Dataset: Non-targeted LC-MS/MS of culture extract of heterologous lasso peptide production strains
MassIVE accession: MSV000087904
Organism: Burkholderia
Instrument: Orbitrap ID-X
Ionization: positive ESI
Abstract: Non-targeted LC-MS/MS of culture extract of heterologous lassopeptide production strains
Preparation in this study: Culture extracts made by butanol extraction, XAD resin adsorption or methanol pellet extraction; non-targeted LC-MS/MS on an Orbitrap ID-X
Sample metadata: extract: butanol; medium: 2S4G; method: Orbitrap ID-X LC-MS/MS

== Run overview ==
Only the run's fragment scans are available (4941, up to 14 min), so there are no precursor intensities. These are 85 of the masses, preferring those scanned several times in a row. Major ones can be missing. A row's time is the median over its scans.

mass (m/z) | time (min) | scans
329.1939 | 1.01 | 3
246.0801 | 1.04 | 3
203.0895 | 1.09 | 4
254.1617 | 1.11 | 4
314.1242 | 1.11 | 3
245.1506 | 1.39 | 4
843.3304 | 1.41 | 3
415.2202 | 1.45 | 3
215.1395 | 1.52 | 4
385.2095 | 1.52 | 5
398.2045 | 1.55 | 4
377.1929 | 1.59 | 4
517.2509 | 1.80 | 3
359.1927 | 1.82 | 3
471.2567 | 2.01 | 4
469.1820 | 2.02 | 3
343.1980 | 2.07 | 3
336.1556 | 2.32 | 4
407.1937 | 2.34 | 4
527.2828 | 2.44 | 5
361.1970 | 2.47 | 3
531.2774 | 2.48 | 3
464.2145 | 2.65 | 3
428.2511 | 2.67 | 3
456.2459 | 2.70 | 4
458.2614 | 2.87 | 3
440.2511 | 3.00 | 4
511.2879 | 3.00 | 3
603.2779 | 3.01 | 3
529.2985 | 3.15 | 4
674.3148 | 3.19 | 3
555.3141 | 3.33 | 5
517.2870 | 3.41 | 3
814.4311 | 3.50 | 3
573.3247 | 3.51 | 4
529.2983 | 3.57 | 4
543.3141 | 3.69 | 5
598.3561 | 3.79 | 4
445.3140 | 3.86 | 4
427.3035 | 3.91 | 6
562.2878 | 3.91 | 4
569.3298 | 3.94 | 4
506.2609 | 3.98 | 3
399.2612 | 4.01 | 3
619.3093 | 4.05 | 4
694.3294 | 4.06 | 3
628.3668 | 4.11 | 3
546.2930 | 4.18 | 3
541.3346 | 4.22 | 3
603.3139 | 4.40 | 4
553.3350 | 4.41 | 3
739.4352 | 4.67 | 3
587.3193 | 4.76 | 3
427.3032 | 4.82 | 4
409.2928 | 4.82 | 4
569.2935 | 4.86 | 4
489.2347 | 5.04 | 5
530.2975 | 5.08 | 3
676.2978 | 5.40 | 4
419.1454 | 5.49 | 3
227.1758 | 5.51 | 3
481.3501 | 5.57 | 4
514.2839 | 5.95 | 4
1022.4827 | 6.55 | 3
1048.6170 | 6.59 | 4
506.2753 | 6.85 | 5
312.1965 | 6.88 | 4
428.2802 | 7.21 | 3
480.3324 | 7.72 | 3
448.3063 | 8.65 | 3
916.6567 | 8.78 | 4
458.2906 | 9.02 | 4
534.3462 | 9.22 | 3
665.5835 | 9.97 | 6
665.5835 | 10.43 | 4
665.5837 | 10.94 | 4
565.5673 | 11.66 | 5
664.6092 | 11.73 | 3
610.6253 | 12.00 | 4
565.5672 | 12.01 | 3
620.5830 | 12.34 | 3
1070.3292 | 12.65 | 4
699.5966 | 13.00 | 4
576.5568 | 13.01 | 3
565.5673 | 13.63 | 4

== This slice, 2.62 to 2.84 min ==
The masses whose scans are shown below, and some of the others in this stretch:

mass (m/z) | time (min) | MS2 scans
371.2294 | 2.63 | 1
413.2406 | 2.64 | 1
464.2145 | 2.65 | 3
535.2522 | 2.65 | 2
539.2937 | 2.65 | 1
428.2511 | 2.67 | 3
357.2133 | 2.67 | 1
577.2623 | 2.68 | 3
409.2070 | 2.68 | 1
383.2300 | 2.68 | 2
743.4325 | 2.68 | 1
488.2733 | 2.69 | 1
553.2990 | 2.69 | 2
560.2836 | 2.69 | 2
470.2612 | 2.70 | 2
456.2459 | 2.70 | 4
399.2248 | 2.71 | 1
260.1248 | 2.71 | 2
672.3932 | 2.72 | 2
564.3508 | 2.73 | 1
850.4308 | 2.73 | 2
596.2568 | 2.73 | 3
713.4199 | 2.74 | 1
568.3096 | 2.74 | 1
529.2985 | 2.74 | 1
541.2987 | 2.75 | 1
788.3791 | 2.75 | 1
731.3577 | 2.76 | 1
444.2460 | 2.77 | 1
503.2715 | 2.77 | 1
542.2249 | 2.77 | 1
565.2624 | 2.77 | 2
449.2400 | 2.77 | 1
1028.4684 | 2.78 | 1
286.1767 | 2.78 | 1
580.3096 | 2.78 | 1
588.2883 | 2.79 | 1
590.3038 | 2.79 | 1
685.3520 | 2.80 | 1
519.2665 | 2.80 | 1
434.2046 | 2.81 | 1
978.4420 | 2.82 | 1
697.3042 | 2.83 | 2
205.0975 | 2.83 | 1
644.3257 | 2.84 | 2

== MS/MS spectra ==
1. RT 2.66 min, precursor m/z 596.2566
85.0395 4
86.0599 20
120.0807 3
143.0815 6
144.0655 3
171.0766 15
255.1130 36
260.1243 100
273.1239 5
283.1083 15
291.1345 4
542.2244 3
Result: Low-mass fragments fit 171.0766 C7H11N2O3+, 143.0815 C6H11N2O2+, 86.0599 C4H8NO+.

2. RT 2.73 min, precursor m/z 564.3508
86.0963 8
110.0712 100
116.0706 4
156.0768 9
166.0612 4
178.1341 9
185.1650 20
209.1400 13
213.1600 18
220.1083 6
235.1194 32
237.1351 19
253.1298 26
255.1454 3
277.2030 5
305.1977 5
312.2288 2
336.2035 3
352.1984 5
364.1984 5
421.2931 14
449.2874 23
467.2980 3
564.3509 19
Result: C27H46N7O6+; most likely C27H45N7O6 as [M+H]+. No structure assigned. Likely class: Polypeptides.
Peak assignments: 86.0963 C5H12N+ | 110.0712 C5H8N3+ | 156.0768 C6H10N3O2+ | 166.0612 C7H8N3O2+ | 178.1341 C10H16N3+ | 185.1650 C10H21N2O+ | 209.1400 C10H17N4O+ | 213.1600 C11H21N2O2+ | 220.1083 C11H14N3O2+ | 235.1194 C11H15N4O2+ | 237.1351 C11H17N4O2+ | 253.1298 C11H17N4O3+ | 277.2030 C15H25N4O+ | 305.1977 C16H25N4O2+ | 352.1984 C16H26N5O4+ | 364.1984 C17H26N5O4+ | 421.2931 C21H37N6O3+ loss of C6H9NO3 | 449.2874 C22H37N6O4+ loss of C5H9NO2 | 564.3509 precursor

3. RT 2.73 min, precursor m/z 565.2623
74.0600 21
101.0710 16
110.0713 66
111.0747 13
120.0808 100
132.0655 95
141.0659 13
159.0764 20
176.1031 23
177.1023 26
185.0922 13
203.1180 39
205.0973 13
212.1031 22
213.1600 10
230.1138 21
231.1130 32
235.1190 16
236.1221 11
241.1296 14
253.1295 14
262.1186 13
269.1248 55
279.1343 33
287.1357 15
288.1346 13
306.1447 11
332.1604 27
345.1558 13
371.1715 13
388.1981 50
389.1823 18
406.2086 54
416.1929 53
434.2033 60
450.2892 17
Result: C25H37N6O9+; most likely C25H36N6O9 as [M+H]+. No structure assigned.
Peak assignments: 74.0600 C3H8NO+ | 101.0710 C4H9N2O+ | 110.0713 C5H8N3+ | 120.0808 C8H10N+ | 132.0655 C5H10NO3+ | 141.0659 C6H9N2O2+ | 159.0764 C6H11N2O3+ | 176.1031 C6H14N3O3+ | 177.1023 C10H13N2O+ | 185.0922 C8H13N2O3+ | 203.1180 C12H15N2O+ | 205.0973 C11H13N2O2+ | 212.1031 C9H14N3O3+ | 213.1600 C11H21N2O2+ | 230.1138 C9H16N3O4+ | 231.1130 C13H15N2O2+ | 235.1190 C11H15N4O2+ | 241.1296 C10H17N4O3+ | 253.1295 C11H17N4O3+ | 262.1186 C13H16N3O3+ | 269.1248 C11H17N4O4+ | 279.1343 C14H19N2O4+ | 287.1357 C11H19N4O5+ | 288.1346 C15H18N3O3+ | 306.1447 C15H20N3O4+ | 332.1604 C17H22N3O4+ | 434.2033 C20H28N5O6+ loss of C5H9NO3

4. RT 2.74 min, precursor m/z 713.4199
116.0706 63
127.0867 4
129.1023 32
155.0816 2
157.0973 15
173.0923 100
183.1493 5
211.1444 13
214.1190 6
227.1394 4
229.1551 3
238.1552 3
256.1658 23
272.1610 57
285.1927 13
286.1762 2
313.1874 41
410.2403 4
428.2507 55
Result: Tentatively CCC(C)C(NC(=O)C1CCCN1C(=O)CNC(=O)C(C)N)C(=O)O or a related isomer (C16H28N4O5, [2M+H]+). Likely class: Polypeptides. This ion alone may not settle the call.
Peak assignments: 116.0706 C5H10NO2+ | 127.0867 C6H11N2O+ | 129.1023 C6H13N2O+ | 157.0973 C7H13N2O2+ | 173.0923 C7H13N2O3+ | 183.1493 C10H19N2O+ | 211.1444 C11H19N2O2+ | 214.1190 C9H16N3O3+ | 227.1394 C11H19N2O3+ | 256.1658 C12H22N3O3+ | 285.1927 C13H25N4O3+

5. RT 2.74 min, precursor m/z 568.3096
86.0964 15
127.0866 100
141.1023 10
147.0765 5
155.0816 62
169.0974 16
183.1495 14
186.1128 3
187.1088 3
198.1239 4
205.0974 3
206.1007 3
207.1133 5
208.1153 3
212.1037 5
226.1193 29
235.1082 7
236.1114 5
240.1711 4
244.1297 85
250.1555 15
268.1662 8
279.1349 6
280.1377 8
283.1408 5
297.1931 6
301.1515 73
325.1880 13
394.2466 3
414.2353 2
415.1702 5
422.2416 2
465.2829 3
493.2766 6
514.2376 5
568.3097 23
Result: C25H42N7O8+; most likely C25H41N7O8 as [M+H]+. No structure assigned. Likely class: Polypeptides.
Peak assignments: 86.0964 C5H12N+ | 127.0866 C6H11N2O+ | 141.1023 C7H13N2O+ | 147.0765 C5H11N2O3+ | 155.0816 C7H11N2O2+ | 169.0974 C8H13N2O2+ | 183.1495 C10H19N2O+ | 198.1239 C9H16N3O2+ | 207.1133 C11H15N2O2+ | 212.1037 C9H14N3O3+ | 226.1193 C10H16N3O3+ | 235.1082 C12H15N2O3+ | 240.1711 C12H22N3O2+ | 250.1555 C13H20N3O2+ | 268.1662 C13H22N3O3+ | 283.1408 C12H19N4O4+ | 297.1931 C14H25N4O3+ | 301.1515 C12H21N4O5+ | 325.1880 C15H25N4O4+ | 493.2766 C23H37N6O6+ loss of C2H5NO2 | 568.3097 precursor

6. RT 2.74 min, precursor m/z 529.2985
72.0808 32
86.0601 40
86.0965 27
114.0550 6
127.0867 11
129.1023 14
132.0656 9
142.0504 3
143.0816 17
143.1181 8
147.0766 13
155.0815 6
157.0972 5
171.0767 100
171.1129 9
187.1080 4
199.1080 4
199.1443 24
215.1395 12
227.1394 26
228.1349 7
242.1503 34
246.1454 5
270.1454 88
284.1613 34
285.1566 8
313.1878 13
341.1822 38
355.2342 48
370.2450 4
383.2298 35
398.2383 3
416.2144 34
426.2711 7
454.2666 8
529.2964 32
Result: C23H41N6O8+; most likely C23H40N6O8 as [M+H]+. No structure assigned. Likely class: Polypeptides.
Peak assignments: 72.0808 C4H10N+ | 86.0601 C4H8NO+ | 86.0965 C5H12N+ | 114.0550 C5H8NO2+ | 127.0867 C6H11N2O+ | 129.1023 C6H13N2O+ | 132.0656 C5H10NO3+ | 143.0816 C6H11N2O2+ | 143.1181 C7H15N2O+ | 147.0766 C5H11N2O3+ | 155.0815 C7H11N2O2+ | 157.0972 C7H13N2O2+ | 171.0767 C7H11N2O3+ | 171.1129 C8H15N2O2+ | 187.1080 C8H15N2O3+ | 199.1443 C10H19N2O2+ | 215.1395 C10H19N2O3+ | 227.1394 C11H19N2O3+ | 228.1349 C10H18N3O3+ | 242.1503 C11H20N3O3+ | 246.1454 C10H20N3O4+ | 270.1454 C12H20N3O4+ | 284.1613 C13H22N3O4+ | 285.1566 C12H21N4O4+ | 313.1878 C14H25N4O4+ | 341.1822 C15H25N4O5+ loss of C8H16N2O3 | 383.2298 C18H31N4O5+ loss of C5H10N2O3 | 416.2144 C17H30N5O7+ loss of C6H11NO | 426.2711 C20H36N5O5+ loss of C3H5NO3 | 454.2666 C21H36N5O6+ loss of C2H5NO2 | 529.2964 precursor

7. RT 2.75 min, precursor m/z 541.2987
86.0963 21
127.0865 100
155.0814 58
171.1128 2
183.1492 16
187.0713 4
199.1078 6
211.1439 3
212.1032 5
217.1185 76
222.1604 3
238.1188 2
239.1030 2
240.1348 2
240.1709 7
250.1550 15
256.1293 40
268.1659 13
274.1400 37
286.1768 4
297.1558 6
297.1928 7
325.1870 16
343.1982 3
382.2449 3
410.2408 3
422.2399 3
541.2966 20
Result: C24H41N6O8+; most likely C24H40N6O8 as [M+H]+. No structure assigned. Likely class: Polypeptides.
Peak assignments: 86.0963 C5H12N+ | 127.0865 C6H11N2O+ | 155.0814 C7H11N2O2+ | 183.1492 C10H19N2O+ | 187.0713 C7H11N2O4+ | 199.1078 C9H15N2O3+ | 212.1032 C9H14N3O3+ | 217.1185 C9H17N2O4+ | 240.1709 C12H22N3O2+ | 250.1550 C13H20N3O2+ | 256.1293 C11H18N3O4+ | 268.1659 C13H22N3O3+ | 274.1400 C11H20N3O5+ | 286.1768 C13H24N3O4+ | 297.1558 C13H21N4O4+ | 297.1928 C14H25N4O3+ | 541.2966 precursor

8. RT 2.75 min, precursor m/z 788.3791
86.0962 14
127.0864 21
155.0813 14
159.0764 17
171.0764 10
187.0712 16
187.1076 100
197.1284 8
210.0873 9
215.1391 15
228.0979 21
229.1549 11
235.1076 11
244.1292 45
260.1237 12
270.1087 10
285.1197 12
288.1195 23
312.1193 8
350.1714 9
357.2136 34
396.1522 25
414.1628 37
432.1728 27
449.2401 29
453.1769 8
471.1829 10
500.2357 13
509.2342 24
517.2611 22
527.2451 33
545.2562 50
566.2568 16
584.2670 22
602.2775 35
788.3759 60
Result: Low-mass fragments fit 171.0764 C7H11N2O3+, 159.0764 C6H11N2O3+, 155.0813 C7H11N2O2+, 127.0864 C6H11N2O+, 86.0962 C5H12N+.

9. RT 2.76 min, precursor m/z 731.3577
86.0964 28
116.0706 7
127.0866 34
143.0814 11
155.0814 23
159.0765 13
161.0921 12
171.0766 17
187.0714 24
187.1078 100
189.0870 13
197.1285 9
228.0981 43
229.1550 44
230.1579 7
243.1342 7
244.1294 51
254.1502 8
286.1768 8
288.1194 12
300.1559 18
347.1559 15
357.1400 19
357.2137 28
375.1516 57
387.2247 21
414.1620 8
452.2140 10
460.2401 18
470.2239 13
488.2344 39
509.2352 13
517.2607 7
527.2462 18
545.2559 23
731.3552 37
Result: Low-mass fragments fit 171.0766 C7H11N2O3+, 161.0921 C6H13N2O3+, 159.0765 C6H11N2O3+, 155.0814 C7H11N2O2+, 143.0814 C6H11N2O2+, 127.0866 C6H11N2O+, 116.0706 C5H10NO2+, 86.0964 C5H12N+.

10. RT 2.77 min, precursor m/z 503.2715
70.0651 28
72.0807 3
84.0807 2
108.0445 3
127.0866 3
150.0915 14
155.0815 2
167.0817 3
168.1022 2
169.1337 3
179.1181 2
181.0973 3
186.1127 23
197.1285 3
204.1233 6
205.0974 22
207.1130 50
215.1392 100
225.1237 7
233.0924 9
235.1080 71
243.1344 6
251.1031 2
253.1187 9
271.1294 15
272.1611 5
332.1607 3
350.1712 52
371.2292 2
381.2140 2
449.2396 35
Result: Precursor loses 3 H2O to 449.2396. Low-mass fragments fit 150.0915 C9H12NO+, 70.0651 C4H8N+. Ranked ion formulas (unconfirmed): C22H39N4O9+ 0.29.

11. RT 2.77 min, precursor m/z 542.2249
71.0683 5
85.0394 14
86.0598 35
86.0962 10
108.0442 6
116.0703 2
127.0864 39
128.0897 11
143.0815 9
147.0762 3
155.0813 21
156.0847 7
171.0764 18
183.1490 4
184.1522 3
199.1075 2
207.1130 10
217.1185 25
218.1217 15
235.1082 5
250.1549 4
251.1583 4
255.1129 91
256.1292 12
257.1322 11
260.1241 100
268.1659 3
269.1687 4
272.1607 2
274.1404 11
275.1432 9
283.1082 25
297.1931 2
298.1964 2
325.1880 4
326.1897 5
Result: C26H32N5O8+; most likely C26H31N5O8 as [M+H]+. No structure assigned. Likely class: Carboxylic acids and derivatives.
Peak assignments: 85.0394 C3H5N2O+ | 86.0598 C4H8NO+ | 86.0962 C5H12N+ | 108.0442 C6H6NO+ | 127.0864 C6H11N2O+ | 143.0815 C6H11N2O2+ | 155.0813 C7H11N2O2+ | 171.0764 C7H11N2O3+ | 207.1130 C11H15N2O2+ | 217.1185 C9H17N2O4+ | 235.1082 C12H15N2O3+ | 255.1129 C15H15N2O2+ | 256.1292 C11H18N3O4+ | 257.1322 C20H17+ | 260.1241 C10H18N3O5+ | 274.1404 C11H20N3O5+ | 275.1432 C20H19O+ | 283.1082 C16H15N2O3+ | 326.1897 C24H24N+

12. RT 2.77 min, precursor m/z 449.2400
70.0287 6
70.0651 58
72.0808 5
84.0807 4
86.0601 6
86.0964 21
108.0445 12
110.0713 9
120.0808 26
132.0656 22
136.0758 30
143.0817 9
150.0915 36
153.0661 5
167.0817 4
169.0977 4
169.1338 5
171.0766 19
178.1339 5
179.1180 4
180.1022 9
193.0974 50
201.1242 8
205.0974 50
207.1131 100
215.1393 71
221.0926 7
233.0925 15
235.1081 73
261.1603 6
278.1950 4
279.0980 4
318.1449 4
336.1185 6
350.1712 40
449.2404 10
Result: The ion is C22H33N4O6+.
Peak assignments: 70.0287 C3H4NO+ | 70.0651 C4H8N+ | 72.0808 C4H10N+ | 86.0601 C4H8NO+ | 86.0964 C5H12N+ | 108.0445 C6H6NO+ | 110.0713 C5H8N3+ | 120.0808 C8H10N+ | 132.0656 C5H10NO3+ | 136.0758 C8H10NO+ | 143.0817 C6H11N2O2+ | 150.0915 C9H12NO+ | 153.0661 C7H9N2O2+ | 167.0817 C8H11N2O2+ | 169.1338 C9H17N2O+ | 171.0766 C7H11N2O3+ | 178.1339 C10H16N3+ | 180.1022 C10H14NO2+ | 193.0974 C10H13N2O2+ | 201.1242 C9H17N2O3+ | 205.0974 C11H13N2O2+ | 207.1131 C11H15N2O2+ | 215.1393 C10H19N2O3+ | 221.0926 C11H13N2O3+ | 233.0925 C12H13N2O3+ | 235.1081 C12H15N2O3+ | 261.1603 C15H21N2O2+ loss of C7H12N2O4 | 318.1449 C16H20N3O4+ loss of C6H13NO2 | 336.1185 C15H18N3O6+ loss of C7H15N | 350.1712 C17H24N3O5+ loss of C5H9NO | 449.2404 precursor

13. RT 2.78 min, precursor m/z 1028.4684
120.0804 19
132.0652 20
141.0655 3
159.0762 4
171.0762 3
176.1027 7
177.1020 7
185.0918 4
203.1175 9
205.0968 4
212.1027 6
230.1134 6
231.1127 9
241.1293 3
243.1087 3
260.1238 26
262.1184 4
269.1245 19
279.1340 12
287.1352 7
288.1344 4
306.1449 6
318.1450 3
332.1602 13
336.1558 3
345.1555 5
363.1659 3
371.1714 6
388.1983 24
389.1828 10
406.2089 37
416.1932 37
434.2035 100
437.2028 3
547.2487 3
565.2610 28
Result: Low-mass fragments fit 132.0652 C5H10NO3+, 120.0804 C8H10N+.

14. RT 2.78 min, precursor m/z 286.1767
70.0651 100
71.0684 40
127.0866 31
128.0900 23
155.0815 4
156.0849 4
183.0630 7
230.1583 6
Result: C13H24N3O4+; most likely C13H23N3O4 as [M+H]+. No structure assigned. Likely class: Polypeptides.
Peak assignments: 70.0651 C4H8N+ | 127.0866 C6H11N2O+ loss of C7H13NO3

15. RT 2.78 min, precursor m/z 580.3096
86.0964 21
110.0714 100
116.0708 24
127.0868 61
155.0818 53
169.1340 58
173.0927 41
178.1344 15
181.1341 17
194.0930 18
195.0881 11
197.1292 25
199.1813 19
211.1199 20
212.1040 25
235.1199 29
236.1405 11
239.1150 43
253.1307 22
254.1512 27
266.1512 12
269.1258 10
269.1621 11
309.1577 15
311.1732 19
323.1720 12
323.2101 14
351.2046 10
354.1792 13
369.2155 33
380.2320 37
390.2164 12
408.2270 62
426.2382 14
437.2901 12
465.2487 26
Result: Ion formula probably C26H42N7O8+. This ion alone may not settle the call.
Peak assignments: 86.0964 C5H12N+ | 110.0714 C5H8N3+ | 116.0708 C5H10NO2+ | 127.0868 C6H11N2O+ | 155.0818 C7H11N2O2+ | 169.1340 C9H17N2O+ | 173.0927 C7H13N2O3+ | 178.1344 C10H16N3+ | 181.1341 C10H17N2O+ | 194.0930 C9H12N3O2+ | 195.0881 C8H11N4O2+ | 197.1292 C10H17N2O2+ | 199.1813 C11H23N2O+ | 211.1199 C9H15N4O2+ | 212.1040 C9H14N3O3+ | 235.1199 C11H15N4O2+ | 236.1405 C14H20O3+• | 254.1512 C14H22O4+• | 266.1512 C15H22O4+• | 269.1258 C13H19NO5+• | 269.1621 C14H23NO4+• | 323.1720 C15H23N4O4+ | 390.2164 C24H28N3O2+ | 408.2270 C24H30N3O3+ | 426.2382 C24H32N3O4+ loss of C2H10N4O4

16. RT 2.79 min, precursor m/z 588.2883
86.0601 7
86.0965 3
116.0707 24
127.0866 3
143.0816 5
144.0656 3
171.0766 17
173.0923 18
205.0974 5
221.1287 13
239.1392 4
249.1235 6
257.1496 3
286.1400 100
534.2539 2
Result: Low-mass fragments fit 173.0923 C7H13N2O3+, 171.0766 C7H11N2O3+, 143.0816 C6H11N2O2+, 116.0707 C5H10NO2+, 86.0601 C4H8NO+. Ranked ion formulas (unconfirmed): C25H42N5O11+ 0.22.

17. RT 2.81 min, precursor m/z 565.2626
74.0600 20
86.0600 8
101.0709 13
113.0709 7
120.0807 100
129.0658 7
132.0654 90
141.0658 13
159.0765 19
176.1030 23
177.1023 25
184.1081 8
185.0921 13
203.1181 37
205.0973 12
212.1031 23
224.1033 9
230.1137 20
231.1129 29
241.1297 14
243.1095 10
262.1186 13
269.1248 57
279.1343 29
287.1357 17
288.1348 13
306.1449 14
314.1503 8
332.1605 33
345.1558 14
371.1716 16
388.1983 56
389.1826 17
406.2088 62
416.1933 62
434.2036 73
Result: C25H37N6O9+; most likely C25H36N6O9 as [M+H]+. No structure assigned.
Peak assignments: 74.0600 C3H8NO+ | 86.0600 C4H8NO+ | 101.0709 C4H9N2O+ | 113.0709 C5H9N2O+ | 120.0807 C8H10N+ | 129.0658 C5H9N2O2+ | 132.0654 C5H10NO3+ | 141.0658 C6H9N2O2+ | 159.0765 C6H11N2O3+ | 176.1030 C6H14N3O3+ | 177.1023 C10H13N2O+ | 184.1081 C8H14N3O2+ | 185.0921 C8H13N2O3+ | 203.1181 C12H15N2O+ | 205.0973 C11H13N2O2+ | 212.1031 C9H14N3O3+ | 224.1033 C10H14N3O3+ | 230.1137 C9H16N3O4+ | 231.1129 C13H15N2O2+ | 241.1297 C10H17N4O3+ | 243.1095 C9H15N4O4+ | 262.1186 C13H16N3O3+ | 269.1248 C11H17N4O4+ | 279.1343 C14H19N2O4+ | 287.1357 C11H19N4O5+ | 288.1348 C15H18N3O3+ | 306.1449 C15H20N3O4+ | 314.1503 C17H20N3O3+ | 332.1605 C17H22N3O4+ | 389.1826 C19H25N4O5+ loss of C6H12N2O4 | 434.2036 C20H28N5O6+ loss of C5H9NO3

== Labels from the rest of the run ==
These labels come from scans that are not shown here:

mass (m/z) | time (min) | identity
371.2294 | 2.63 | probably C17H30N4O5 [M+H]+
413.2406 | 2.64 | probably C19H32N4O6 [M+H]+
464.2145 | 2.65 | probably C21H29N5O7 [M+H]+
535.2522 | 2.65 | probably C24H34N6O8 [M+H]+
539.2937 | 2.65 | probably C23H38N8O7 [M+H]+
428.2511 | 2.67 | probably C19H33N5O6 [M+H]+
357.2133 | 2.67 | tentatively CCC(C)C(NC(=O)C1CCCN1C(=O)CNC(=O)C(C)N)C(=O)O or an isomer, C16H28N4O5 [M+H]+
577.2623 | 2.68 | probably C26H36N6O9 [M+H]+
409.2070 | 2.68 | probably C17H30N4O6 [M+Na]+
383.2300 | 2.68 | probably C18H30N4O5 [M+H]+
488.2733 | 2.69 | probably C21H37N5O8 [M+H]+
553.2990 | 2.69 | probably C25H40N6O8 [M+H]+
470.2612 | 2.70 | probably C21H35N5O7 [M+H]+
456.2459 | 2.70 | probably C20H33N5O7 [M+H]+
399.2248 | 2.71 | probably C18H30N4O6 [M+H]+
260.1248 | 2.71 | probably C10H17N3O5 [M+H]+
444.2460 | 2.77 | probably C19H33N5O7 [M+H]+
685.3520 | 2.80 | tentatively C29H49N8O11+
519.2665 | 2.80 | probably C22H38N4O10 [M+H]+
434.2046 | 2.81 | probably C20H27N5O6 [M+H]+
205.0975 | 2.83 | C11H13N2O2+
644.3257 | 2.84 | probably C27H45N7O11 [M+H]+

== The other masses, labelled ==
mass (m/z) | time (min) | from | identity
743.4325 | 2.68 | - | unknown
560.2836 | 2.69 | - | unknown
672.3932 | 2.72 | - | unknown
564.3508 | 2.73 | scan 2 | probably C27H45N7O6 [M+H]+
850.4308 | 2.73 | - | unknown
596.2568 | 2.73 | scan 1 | unknown
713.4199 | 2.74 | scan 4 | tentatively CCC(C)C(NC(=O)C1CCCN1C(=O)CNC(=O)C(C)N)C(=O)O or an isomer, C16H28N4O5 [2M+H]+
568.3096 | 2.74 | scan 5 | probably C25H41N7O8 [M+H]+
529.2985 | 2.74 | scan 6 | probably C23H40N6O8 [M+H]+
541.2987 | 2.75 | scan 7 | probably C24H40N6O8 [M+H]+
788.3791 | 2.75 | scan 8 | unknown
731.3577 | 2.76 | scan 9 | unknown
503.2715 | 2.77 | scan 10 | unknown
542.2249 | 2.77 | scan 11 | probably C26H31N5O8 [M+H]+
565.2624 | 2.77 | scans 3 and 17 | probably C25H36N6O9 [M+H]+
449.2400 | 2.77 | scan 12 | C22H33N4O6+
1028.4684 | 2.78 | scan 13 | unknown
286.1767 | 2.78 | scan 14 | probably C13H23N3O4 [M+H]+
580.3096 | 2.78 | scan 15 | tentatively C26H42N7O8+
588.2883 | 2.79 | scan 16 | unknown
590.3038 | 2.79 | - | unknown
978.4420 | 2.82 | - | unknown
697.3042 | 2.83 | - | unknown